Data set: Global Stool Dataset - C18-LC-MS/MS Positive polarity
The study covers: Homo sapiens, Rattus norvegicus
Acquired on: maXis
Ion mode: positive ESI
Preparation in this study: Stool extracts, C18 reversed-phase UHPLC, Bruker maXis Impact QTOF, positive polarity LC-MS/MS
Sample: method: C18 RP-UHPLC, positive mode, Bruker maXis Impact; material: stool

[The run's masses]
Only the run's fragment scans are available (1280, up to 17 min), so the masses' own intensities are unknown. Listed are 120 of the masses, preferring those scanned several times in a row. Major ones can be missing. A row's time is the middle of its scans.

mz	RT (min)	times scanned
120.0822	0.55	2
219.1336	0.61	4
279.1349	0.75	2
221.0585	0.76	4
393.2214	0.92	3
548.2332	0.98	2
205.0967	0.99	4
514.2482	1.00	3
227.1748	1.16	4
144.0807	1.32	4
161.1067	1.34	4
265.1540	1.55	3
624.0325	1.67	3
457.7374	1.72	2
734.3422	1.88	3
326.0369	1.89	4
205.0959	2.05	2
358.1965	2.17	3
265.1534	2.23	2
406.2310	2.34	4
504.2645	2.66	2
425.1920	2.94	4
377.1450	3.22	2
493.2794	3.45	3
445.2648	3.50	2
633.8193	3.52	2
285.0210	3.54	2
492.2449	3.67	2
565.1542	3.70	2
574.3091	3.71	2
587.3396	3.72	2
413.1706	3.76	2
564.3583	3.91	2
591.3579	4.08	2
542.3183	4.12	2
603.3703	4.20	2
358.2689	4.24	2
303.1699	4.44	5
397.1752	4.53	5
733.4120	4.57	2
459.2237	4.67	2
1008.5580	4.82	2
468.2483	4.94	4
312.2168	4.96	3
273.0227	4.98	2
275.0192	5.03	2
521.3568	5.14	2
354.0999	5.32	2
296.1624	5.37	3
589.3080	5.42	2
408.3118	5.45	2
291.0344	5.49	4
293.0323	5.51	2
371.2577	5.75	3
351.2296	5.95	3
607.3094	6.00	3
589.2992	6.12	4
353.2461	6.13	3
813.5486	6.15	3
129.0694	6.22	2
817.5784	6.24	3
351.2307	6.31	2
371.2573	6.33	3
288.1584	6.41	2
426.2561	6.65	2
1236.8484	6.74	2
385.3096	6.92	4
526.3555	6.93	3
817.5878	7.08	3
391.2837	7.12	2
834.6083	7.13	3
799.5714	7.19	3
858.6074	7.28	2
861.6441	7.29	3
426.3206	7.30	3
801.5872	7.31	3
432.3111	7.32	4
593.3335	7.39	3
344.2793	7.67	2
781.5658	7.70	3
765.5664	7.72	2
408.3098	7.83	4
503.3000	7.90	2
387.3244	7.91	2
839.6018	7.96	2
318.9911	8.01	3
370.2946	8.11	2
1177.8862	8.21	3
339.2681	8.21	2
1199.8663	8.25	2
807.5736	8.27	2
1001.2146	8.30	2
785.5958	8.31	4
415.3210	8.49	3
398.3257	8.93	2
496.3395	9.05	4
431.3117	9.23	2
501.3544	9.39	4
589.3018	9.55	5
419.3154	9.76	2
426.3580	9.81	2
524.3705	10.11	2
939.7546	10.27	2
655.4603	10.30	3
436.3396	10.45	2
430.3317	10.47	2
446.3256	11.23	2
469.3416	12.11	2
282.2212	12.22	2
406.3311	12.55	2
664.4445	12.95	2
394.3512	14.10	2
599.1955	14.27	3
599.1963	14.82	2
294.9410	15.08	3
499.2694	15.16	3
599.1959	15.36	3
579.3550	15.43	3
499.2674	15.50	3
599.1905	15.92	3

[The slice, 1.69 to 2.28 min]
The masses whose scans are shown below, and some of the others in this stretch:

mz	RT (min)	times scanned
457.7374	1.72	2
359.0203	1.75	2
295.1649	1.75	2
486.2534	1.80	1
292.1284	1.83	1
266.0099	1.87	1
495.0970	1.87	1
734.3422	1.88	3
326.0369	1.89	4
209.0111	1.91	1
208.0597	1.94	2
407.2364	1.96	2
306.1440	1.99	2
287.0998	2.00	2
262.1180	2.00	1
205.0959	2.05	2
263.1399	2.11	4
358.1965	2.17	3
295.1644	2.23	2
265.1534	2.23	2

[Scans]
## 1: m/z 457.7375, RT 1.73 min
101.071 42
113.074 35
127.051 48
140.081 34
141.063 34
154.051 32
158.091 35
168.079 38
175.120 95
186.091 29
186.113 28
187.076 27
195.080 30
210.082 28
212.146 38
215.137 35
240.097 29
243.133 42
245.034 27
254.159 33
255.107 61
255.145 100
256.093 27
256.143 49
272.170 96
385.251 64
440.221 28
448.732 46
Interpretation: Low-mass fragments fit 140.081 C6H10N3O+, 101.071 C4H9N2O+. No confident formula. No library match.

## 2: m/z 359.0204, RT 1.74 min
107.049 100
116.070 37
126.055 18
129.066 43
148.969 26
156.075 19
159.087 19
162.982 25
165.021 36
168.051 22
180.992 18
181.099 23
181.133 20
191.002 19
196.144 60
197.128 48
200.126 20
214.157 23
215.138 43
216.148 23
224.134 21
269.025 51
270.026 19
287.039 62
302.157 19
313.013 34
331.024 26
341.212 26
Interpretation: Precursor loses CO to 331.024, CH2O2 to 313.013. Low-mass fragments fit 126.055 C6H8NO2+, 116.070 C5H10NO2+. No confident formula. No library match.

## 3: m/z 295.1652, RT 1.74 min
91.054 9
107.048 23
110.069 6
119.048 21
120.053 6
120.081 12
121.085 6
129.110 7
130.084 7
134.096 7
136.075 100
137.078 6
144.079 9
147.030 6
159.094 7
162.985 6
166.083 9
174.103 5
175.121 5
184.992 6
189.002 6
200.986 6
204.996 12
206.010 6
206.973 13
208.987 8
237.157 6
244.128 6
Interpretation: Likely formula C15H22N2O4 ([M+H]+, ion C15H23N2O4+). (p = 0.88). Likely class: Carboxylic acids and derivatives.
Assigned peaks: 91.054: C7H7+; 107.048: C7H7O+ (loss of C8H16N2O3); 119.048: C8H7O+ (loss of C7H16N2O3); 120.081: C8H10N+ (loss of C7H13NO4); 121.085: C5H13O3+ (loss of C10H10N2O); 134.096: C9H12N+ (loss of C6H11NO4); 136.075: C8H10NO+ (loss of C7H13NO3)

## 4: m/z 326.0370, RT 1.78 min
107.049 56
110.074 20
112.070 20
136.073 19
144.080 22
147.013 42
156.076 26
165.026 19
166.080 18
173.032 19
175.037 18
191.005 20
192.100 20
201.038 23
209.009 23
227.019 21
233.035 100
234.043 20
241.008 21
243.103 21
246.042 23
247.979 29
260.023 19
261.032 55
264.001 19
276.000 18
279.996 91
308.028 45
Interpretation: [M+H]+ of C11H11N5O3S2, probably Urothion, CSc1c(C(O)CO)sc2nc3nc(N)[nH]c(=O)c3nc12. (p = 0.70).
Assigned peaks: 107.049: C7H7O+; 147.013: C8H5NS+•; 175.037: C8H5N3O2+•; 191.005: C4H7N4OS2+ (loss of C7H5NO2); 192.100: C9H12N4O+•; 233.035: C9H7N5OS+•; 234.043: C9H8N5OS+ (loss of C2H4O2S); 241.008: C7H7N5OS2+•; 246.042: C10H8N5OS+ (loss of CH4O2S); 260.023: C10H6N5O2S+; 261.032: C10H7N5O2S+•; 264.001: C9H6N5OS2+ (loss of C2H6O2); 276.000: C10H6N5OS2+; 279.996: C9H6N5O2S2+ (loss of C2H6O); 308.028: C11H10N5O2S2+ (loss of H2O)
Chance of each structure for C11H11N5O3S2 [M+H]+: Urothion, CSc1c(C(O)CO)sc2nc3nc(N)[nH]c(=O)c3nc12: 0.70; none of these: 0.30

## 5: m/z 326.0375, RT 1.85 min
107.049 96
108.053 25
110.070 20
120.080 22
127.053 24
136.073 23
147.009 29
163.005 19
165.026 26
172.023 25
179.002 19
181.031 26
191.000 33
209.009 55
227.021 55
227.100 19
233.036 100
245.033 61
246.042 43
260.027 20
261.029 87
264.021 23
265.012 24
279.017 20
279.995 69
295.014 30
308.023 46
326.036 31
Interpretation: [M+H]+ of C11H11N5O3S2, probably Urothion, CSc1c(C(O)CO)sc2nc3nc(N)[nH]c(=O)c3nc12. (p = 0.83). Likely class: Pteridines and derivatives.
Assigned peaks: 107.049: C7H7O+; 110.070: C5H8N3+; 120.080: C8H10N+; 136.073: C6H8N4+•; 172.023: C7H10NS2+ (loss of C4H2N4O3); 227.021: C7H7N4O3S+ (loss of C4H5NS); 233.036: C9H7N5OS+•; 246.042: C10H8N5OS+ (loss of CH4O2S); 260.027: C7H10N5O2S2+ (loss of C4H2O); 261.029: C10H7N5O2S+•; 279.995: C9H6N5O2S2+ (loss of C2H6O); 326.036: C11H12N5O3S2+ (precursor)
Chance of each structure for C11H11N5O3S2 [M+H]+: Urothion, CSc1c(C(O)CO)sc2nc3nc(N)[nH]c(=O)c3nc12: 0.83; none of these: 0.17

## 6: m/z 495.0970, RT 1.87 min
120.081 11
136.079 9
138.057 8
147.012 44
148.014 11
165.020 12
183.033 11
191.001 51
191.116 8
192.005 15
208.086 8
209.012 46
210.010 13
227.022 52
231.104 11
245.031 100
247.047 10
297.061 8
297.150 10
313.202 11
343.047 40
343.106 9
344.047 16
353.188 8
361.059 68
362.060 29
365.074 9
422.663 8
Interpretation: Low-mass fragments fit 120.081 C8H10N+. No confident formula. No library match.

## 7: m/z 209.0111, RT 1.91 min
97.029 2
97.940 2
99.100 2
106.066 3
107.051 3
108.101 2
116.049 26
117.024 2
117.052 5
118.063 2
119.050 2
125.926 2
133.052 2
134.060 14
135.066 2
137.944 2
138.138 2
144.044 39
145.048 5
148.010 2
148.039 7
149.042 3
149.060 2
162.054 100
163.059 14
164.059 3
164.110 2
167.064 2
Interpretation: Best ion formula, uncertain: C7H5N4O2S+. Possibly formed in the source. Some main peaks are unassigned, so the spectrum may be mixed.

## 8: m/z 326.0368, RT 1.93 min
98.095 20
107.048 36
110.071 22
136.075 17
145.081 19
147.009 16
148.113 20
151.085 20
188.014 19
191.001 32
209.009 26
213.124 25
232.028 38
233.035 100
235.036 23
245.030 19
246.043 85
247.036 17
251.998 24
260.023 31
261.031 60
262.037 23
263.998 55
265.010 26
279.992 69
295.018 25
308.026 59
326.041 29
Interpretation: [M+H]+ of C11H11N5O3S2, probably Urothion, CSc1c(C(O)CO)sc2nc3nc(N)[nH]c(=O)c3nc12. (p = 0.73).
Assigned peaks: 107.048: C7H7O+; 110.071: C5H8N3+; 136.075: C8H10NO+ (loss of C3H2N4O2S2); 232.028: C9H6N5OS+ (loss of C2H6O2S); 233.035: C9H7N5OS+•; 245.030: C8H11N3O2S2+•; 246.043: C10H8N5OS+ (loss of CH4O2S); 260.023: C10H6N5O2S+; 261.031: C10H7N5O2S+•; 295.018: C10H9N5O2S2+•; 308.026: C11H10N5O2S2+ (loss of H2O); 326.041: C11H12N5O3S2+ (precursor)
Chance of each structure for C11H11N5O3S2 [M+H]+: Urothion, CSc1c(C(O)CO)sc2nc3nc(N)[nH]c(=O)c3nc12: 0.73; none of these: 0.27

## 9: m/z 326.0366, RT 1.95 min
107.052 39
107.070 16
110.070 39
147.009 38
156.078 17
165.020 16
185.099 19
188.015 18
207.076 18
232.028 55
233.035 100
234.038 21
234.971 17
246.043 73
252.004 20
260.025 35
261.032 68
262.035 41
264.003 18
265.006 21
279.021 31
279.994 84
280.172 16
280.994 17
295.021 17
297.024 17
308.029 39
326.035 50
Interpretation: [M+H]+ of C11H11N5O3S2, probably Urothion, CSc1c(C(O)CO)sc2nc3nc(N)[nH]c(=O)c3nc12. (p = 0.83).
Assigned peaks: 110.070: C5H8N3+; 207.076: C10H11N2O3+ (loss of CHN3S2); 232.028: C9H6N5OS+ (loss of C2H6O2S); 233.035: C9H7N5OS+•; 246.043: C10H8N5OS+ (loss of CH4O2S); 261.032: C10H7N5O2S+•; 265.006: C9H7N5OS2+•; 279.994: C9H6N5O2S2+ (loss of C2H6O); 326.035: C11H12N5O3S2+ (precursor)
Chance of each structure for C11H11N5O3S2 [M+H]+: Urothion, CSc1c(C(O)CO)sc2nc3nc(N)[nH]c(=O)c3nc12: 0.83; none of these: 0.17

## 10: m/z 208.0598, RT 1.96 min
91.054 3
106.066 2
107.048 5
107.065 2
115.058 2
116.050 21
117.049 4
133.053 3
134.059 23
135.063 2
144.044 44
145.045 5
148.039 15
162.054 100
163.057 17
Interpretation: Likely formula C10H9NO4 ([M+H]+, ion C10H10NO4+). (p = 0.98). Likely class: Indoles and derivatives.
Assigned peaks: 107.048: C7H7O+ (loss of C3H3NO3); 116.050: C8H6N+ (loss of C2H4O4); 134.059: C8H8NO+ (loss of C2H2O3); 144.044: C9H6NO+ (loss of CH2O2 + H2O); 148.039: C8H6NO2+ (loss of C2H4O2); 162.054: C9H8NO2+ (loss of CH2O2)
Chance of each structure for C10H9NO4 [M+H]+: 2-(7-hydroxy-2-oxo-1,3-dihydroindol-3-yl)acetic acid, O=C(O)CC1C(=O)Nc2c(O)cccc21: 0.14; 2-(6-hydroxy-2-oxo-1,3-dihydroindol-3-yl)acetic acid, O=C(O)CC1C(=O)Nc2cc(O)ccc21: 0.05; 2-(5-hydroxy-2-oxo-1,3-dihydroindol-3-yl)acetic acid, O=C(O)CC1C(=O)Nc2ccc(O)cc21 (in silico): 0.03; none of these: 0.78

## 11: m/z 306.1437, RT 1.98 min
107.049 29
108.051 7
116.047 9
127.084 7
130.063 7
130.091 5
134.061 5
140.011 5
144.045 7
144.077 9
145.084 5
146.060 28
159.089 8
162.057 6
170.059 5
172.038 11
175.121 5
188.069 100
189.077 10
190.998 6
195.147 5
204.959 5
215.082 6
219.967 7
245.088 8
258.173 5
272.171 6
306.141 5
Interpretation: Best ion formula, uncertain: C15H20N3O4+. (p = 0.54). Likely class: Carboxylic acids and derivatives.
Assigned peaks: 107.049: C7H7O+ (loss of C8H13N3O3); 144.077: C5H10N3O2+ (loss of C10H10O2); 146.060: C9H8NO+ (loss of C6H12N2O3); 170.059: C11H8NO+ (loss of C4H12N2O3); 172.038: C10H6NO2+ (loss of C5H14N2O2); 188.069: C11H10NO2+ (loss of C4H10N2O2); 215.082: C12H11N2O2+ (loss of C3H9NO2); 306.141: C15H20N3O4+ (precursor)
Chance of each structure for C15H19N3O4 [M+H]+: Thr-Trp, CC(O)C(N)C(=O)NC(Cc1c[nH]c2ccccc12)C(=O)O: 0.15; none of these: 0.85

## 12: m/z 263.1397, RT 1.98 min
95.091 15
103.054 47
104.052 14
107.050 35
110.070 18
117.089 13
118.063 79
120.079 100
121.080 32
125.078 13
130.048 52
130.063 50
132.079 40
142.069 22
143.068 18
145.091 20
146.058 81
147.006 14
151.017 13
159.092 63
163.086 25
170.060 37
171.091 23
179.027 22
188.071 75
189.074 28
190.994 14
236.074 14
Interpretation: Best ion formula, uncertain: C14H19N2O3+. A better scan would help confirm this.

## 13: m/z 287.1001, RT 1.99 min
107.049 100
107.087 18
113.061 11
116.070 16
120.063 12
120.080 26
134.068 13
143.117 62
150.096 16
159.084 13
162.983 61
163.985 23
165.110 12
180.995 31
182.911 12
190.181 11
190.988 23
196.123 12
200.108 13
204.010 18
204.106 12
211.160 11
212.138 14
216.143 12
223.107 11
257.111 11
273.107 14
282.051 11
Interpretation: Best ion formula, uncertain: C13H16N2NaO4+. Some main peaks are unassigned, so the spectrum may be mixed.

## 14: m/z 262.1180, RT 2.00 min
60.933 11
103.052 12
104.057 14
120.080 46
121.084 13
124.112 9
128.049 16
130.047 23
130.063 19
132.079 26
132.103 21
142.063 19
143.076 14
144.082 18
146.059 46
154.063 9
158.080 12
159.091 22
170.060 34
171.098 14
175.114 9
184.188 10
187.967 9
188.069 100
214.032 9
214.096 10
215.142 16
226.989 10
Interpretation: Likely formula C13H15N3O3 ([M+H]+, ion C13H16N3O3+). (p = 0.79). Likely class: Carboxylic acids and derivatives.
Assigned peaks: 120.080: C8H10N+ (loss of C5H6N2O3); 128.049: C9H6N+ (loss of C4H10N2O3); 132.079: C9H10N+ (loss of C4H6N2O3); 146.059: C9H8NO+ (loss of C4H8N2O2); 158.080: C7H12NO3+ (loss of C6H4N2); 159.091: C10H11N2+ (loss of C3H5NO3); 170.060: C11H8NO+ (loss of C2H8N2O2); 188.069: C11H10NO2+ (loss of C2H6N2O); 214.096: C12H12N3O+ (loss of CH4O2)
Chance of each structure for C13H15N3O3 [M+H]+: Glycyl-tryptophan, NCC(=O)NC(Cc1c[nH]c2ccccc12)C(=O)O: 0.44; 3-(1H-indol-3-yl)-2-(methylcarbamoylamino)propanoic acid, CNC(=O)NC(Cc1c[nH]c2ccccc12)C(=O)O: 0.12; none of these: 0.44

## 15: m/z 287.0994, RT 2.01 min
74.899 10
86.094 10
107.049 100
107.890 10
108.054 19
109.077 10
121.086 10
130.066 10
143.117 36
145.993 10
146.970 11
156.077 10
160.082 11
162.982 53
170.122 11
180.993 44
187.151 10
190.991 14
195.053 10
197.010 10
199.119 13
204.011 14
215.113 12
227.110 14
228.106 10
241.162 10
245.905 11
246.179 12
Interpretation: Low-mass fragments fit 121.086 C5H13O3+, 109.077 C6H9N2+. No confident formula. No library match.

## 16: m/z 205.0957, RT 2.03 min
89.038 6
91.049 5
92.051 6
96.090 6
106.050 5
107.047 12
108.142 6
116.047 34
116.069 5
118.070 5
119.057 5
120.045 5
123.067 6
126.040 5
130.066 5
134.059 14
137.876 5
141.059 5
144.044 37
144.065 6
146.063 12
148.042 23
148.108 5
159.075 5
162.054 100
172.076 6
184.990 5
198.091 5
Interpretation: Best ion formula, uncertain: C11H13N2O2+. (p = 0.52).
Assigned peaks: 89.038: C7H5+ (loss of C4H8N2O2); 120.045: C7H6NO+ (loss of C4H7NO); 134.059: C8H8NO+ (loss of C3H5NO); 144.044: C9H6NO+ (loss of C2H7NO); 162.054: C9H8NO2+ (loss of C2H5N)

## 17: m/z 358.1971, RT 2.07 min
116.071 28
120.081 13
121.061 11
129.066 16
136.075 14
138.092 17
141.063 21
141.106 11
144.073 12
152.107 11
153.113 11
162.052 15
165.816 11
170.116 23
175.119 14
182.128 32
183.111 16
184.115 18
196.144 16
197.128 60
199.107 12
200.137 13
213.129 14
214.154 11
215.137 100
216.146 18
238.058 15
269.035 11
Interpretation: Best ion formula, uncertain: C16H28N3O6+. (p = 0.56).
Assigned peaks: 116.071: C5H10NO2+; 120.081: C8H10N+; 121.061: C3H9N2O3+; 129.066: C5H9N2O2+; 136.075: C8H10NO+; 138.092: C8H12NO+; 152.107: C9H14NO+; 182.128: C9H16N3O+ (loss of C7H12O5); 183.111: C9H15N2O2+ (loss of C7H13NO4); 196.144: C10H18N3O+ (loss of C6H10O5); 197.128: C10H17N2O2+ (loss of C6H11NO4); 199.107: C9H15N2O3+ (loss of C7H13NO3); 214.154: C10H20N3O2+ (loss of C6H8O4); 215.137: C10H19N2O3+ (loss of C6H9NO3)
Chance of each structure for C16H27N3O6 [M+H]+: Glu-Ile-Pro, CCC(C)C(NC(=O)C(N)CCC(=O)O)C(=O)N1CCCC1C(=O)O: 0.10; none of these: 0.90

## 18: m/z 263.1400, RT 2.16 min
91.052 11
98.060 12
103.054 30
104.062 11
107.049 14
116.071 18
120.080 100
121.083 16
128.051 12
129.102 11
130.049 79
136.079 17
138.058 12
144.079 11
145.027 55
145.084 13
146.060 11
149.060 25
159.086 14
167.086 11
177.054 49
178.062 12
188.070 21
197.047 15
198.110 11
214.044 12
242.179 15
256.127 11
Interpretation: [M+H]+ of C14H18N2O3; a weak lead is Prolylyphenylalanine, O=C(O)C(Cc1ccccc1)NC(=O)C1CCCN1 or something close to it. This spectrum alone may not be enough to confirm it. (p = 0.57).
Assigned peaks: 98.060: C5H8NO+ (loss of C9H11NO2); 103.054: C8H7+ (loss of C6H12N2O3); 104.062: C8H8+•; 107.049: C7H7O+ (loss of C7H12N2O2); 116.071: C5H10NO2+ (loss of C9H9NO); 120.080: C8H10N+ (loss of C6H9NO3); 129.102: C6H13N2O+ (loss of C8H6O2); 130.049: C5H8NO3+ (loss of C9H11N); 146.060: C9H8NO+ (loss of C5H11NO2); 149.060: C9H9O2+ (loss of C5H10N2O); 167.086: C13H11+; 177.054: C10H9O3+ (loss of C4H10N2); 178.062: C10H10O3+•; 188.070: C11H10NO2+ (loss of C3H9NO)
Chance of each structure for C14H18N2O3 [M+H]+: Prolylyphenylalanine, O=C(O)C(Cc1ccccc1)NC(=O)C1CCCN1: 0.42; none of these: 0.58

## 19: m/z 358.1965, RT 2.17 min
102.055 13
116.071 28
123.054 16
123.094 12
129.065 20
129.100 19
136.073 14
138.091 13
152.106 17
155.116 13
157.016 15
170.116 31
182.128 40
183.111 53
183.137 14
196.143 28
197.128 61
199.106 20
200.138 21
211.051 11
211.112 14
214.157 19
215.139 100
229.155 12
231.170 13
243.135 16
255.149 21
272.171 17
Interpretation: Best ion formula, uncertain: C16H28N3O6+. (p = 0.54).
Assigned peaks: 102.055: C4H8NO2+; 116.071: C5H10NO2+; 123.054: C6H7N2O+; 129.065: C5H9N2O2+; 138.091: C8H12NO+; 152.106: C9H14NO+; 170.116: C9H16NO2+ (loss of C7H12N2O4); 182.128: C9H16N3O+ (loss of C7H12O5); 183.111: C9H15N2O2+ (loss of C7H13NO4); 183.137: C11H19O2+ (loss of C5H9N3O4); 196.143: C10H18N3O+ (loss of C6H10O5); 197.128: C10H17N2O2+ (loss of C6H11NO4); 200.138: C9H18N3O2+ (loss of C7H10O4); 211.112: C15H15O+; 214.157: C15H20N+; 215.139: C10H19N2O3+ (loss of C6H9NO3); 229.155: C11H21N2O3+ (loss of C5H7NO3); 231.170: C11H23N2O3+ (loss of C5H5NO3); 243.135: C14H17N3O+•
Chance of each structure for C16H27N3O6 [M+H]+: Glu-Ile-Pro, CCC(C)C(NC(=O)C(N)CCC(=O)O)C(=O)N1CCCC1C(=O)O: 0.15; Glu-Leu-Pro, CC(C)CC(NC(=O)C(N)CCC(=O)O)C(=O)N1CCCC1C(=O)O: 0.06; none of these: 0.79

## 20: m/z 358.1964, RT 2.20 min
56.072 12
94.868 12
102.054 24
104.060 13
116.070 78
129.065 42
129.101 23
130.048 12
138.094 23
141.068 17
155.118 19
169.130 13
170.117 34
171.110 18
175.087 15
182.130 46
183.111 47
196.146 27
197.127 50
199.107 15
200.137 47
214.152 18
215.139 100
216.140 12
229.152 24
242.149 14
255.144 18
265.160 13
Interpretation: Best ion formula, uncertain: C16H28N3O6+. (p = 0.54).
Assigned peaks: 102.054: C4H8NO2+; 116.070: C5H10NO2+; 129.065: C5H9N2O2+; 129.101: C6H13N2O+; 155.118: C8H15N2O+; 170.117: C9H16NO2+ (loss of C7H12N2O4); 175.087: C10H11N2O+; 183.111: C9H15N2O2+ (loss of C7H13NO4); 197.127: C10H17N2O2+ (loss of C6H11NO4); 199.107: C9H15N2O3+ (loss of C7H13NO3); 215.139: C10H19N2O3+ (loss of C6H9NO3); 242.149: C11H20N3O3+ (loss of C5H8O3); 255.144: C13H21NO4+•
Chance of each structure for C16H27N3O6 [M+H]+: Glu-Ile-Pro, CCC(C)C(NC(=O)C(N)CCC(=O)O)C(=O)N1CCCC1C(=O)O: 0.15; CCOC(=O)C(CCC(=O)NC)NC(C)C(=O)N1CCCC1C(=O)O: 0.04; Glu-Leu-Pro, CC(C)CC(NC(=O)C(N)CCC(=O)O)C(=O)N1CCCC1C(=O)O: 0.04; none of these: 0.77

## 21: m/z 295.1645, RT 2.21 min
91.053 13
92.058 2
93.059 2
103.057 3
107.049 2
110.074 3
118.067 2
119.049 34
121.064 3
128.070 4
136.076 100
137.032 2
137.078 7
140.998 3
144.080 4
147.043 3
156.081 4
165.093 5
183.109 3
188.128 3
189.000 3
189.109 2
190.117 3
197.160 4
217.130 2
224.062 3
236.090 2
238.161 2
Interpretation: [M+H]+ of C15H22N2O4: H-Tyr-Leu-OH, CC(C)CC(NC(=O)C(N)Cc1ccc(O)cc1)C(=O)O, or an isomer much like it. (p = 0.90). Likely class: Carboxylic acids and derivatives.
Assigned peaks: 119.049: C8H7O+ (loss of C7H16N2O3); 136.076: C8H10NO+ (loss of C7H13NO3)
Chance of each structure for C15H22N2O4 [M+H]+: H-Tyr-Leu-OH, CC(C)CC(NC(=O)C(N)Cc1ccc(O)cc1)C(=O)O: 0.38; H-Tyr-Ile-OH, CCC(C)C(NC(=O)C(N)Cc1ccc(O)cc1)C(=O)O: 0.09; none of these: 0.53

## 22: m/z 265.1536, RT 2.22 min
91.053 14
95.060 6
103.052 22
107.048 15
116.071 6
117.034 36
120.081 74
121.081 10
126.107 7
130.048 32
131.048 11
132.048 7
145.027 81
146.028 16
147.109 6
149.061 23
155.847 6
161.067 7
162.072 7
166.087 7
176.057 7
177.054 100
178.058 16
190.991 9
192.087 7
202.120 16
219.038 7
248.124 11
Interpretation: [M+H]+ of C14H20N2O3; a weak lead is Feruloylputrescine, COc1cc(C=CC(=O)NCCCCN)ccc1O or something close to it. (p = 0.61).
Assigned peaks: 91.053: C7H7+ (loss of C7H14N2O3); 95.060: C5H7N2+ (loss of C9H14O3); 116.071: C5H10NO2+ (loss of C9H11NO); 117.034: C8H5O+ (loss of C6H16N2O2); 120.081: C8H10N+ (loss of C6H11NO3); 145.027: C9H5O2+; 166.087: C9H12NO2+ (loss of C5H9NO); 177.054: C10H9O3+ (loss of C4H12N2)
Chance of each structure for C14H20N2O3 [M+H]+: Feruloylputrescine, COc1cc(C=CC(=O)NCCCCN)ccc1O: 0.47; COc1ccc(C=CC(=O)NCCCCN)cc1O: 0.10; none of these: 0.43

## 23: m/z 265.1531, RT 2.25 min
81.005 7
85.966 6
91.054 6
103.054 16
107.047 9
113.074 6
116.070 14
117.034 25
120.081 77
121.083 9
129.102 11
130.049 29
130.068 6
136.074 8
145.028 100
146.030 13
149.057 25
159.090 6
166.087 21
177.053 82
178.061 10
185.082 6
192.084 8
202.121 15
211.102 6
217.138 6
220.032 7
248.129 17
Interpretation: [M+H]+ of C14H20N2O3; a weak lead is Feruloylputrescine, COc1cc(C=CC(=O)NCCCCN)ccc1O or something close to it. A better scan would help confirm this. (p = 0.57).
Assigned peaks: 91.054: C7H7+ (loss of C7H14N2O3); 103.054: C8H7+ (loss of C6H14N2O3); 116.070: C5H10NO2+ (loss of C9H11NO); 117.034: C8H5O+ (loss of C6H16N2O2); 120.081: C8H10N+ (loss of C6H11NO3); 129.102: C6H13N2O+ (loss of C8H8O2); 130.049: C5H8NO3+ (loss of C9H13N); 145.028: C9H5O2+; 177.053: C10H9O3+ (loss of C4H12N2); 178.061: C10H10O3+•; 248.129: C14H18NO3+ (loss of NH3)
Chance of each structure for C14H20N2O3 [M+H]+: Feruloylputrescine, COc1cc(C=CC(=O)NCCCCN)ccc1O: 0.38; COc1ccc(C=CC(=O)NCCCCN)cc1O: 0.08; none of these: 0.54

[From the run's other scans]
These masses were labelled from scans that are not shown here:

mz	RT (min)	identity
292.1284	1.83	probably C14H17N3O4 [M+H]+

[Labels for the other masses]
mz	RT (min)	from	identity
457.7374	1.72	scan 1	unknown
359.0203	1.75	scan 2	unknown
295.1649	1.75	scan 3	probably C15H22N2O4 [M+H]+
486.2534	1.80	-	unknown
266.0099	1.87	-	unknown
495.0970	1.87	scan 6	unknown
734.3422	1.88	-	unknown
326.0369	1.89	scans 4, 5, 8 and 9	likely Urothion, C11H11N5O3S2 [M+H]+
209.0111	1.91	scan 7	tentatively C7H5N4O2S+ (the spectrum may be mixed)
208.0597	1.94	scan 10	probably C10H9NO4 [M+H]+
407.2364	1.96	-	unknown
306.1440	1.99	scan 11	tentatively C15H20N3O4+
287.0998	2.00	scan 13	tentatively C13H16N2NaO4+ (the spectrum may be mixed)
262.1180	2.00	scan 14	probably C13H15N3O3 [M+H]+
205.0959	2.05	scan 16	tentatively C11H13N2O2+
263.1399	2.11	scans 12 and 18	tentatively Prolylyphenylalanine or an isomer, C14H18N2O3 [M+H]+
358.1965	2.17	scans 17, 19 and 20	tentatively C16H28N3O6+
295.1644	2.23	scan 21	H-Tyr-Leu-OH or an isomer, C15H22N2O4 [M+H]+
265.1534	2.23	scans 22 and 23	tentatively Feruloylputrescine or an isomer, C14H20N2O3 [M+H]+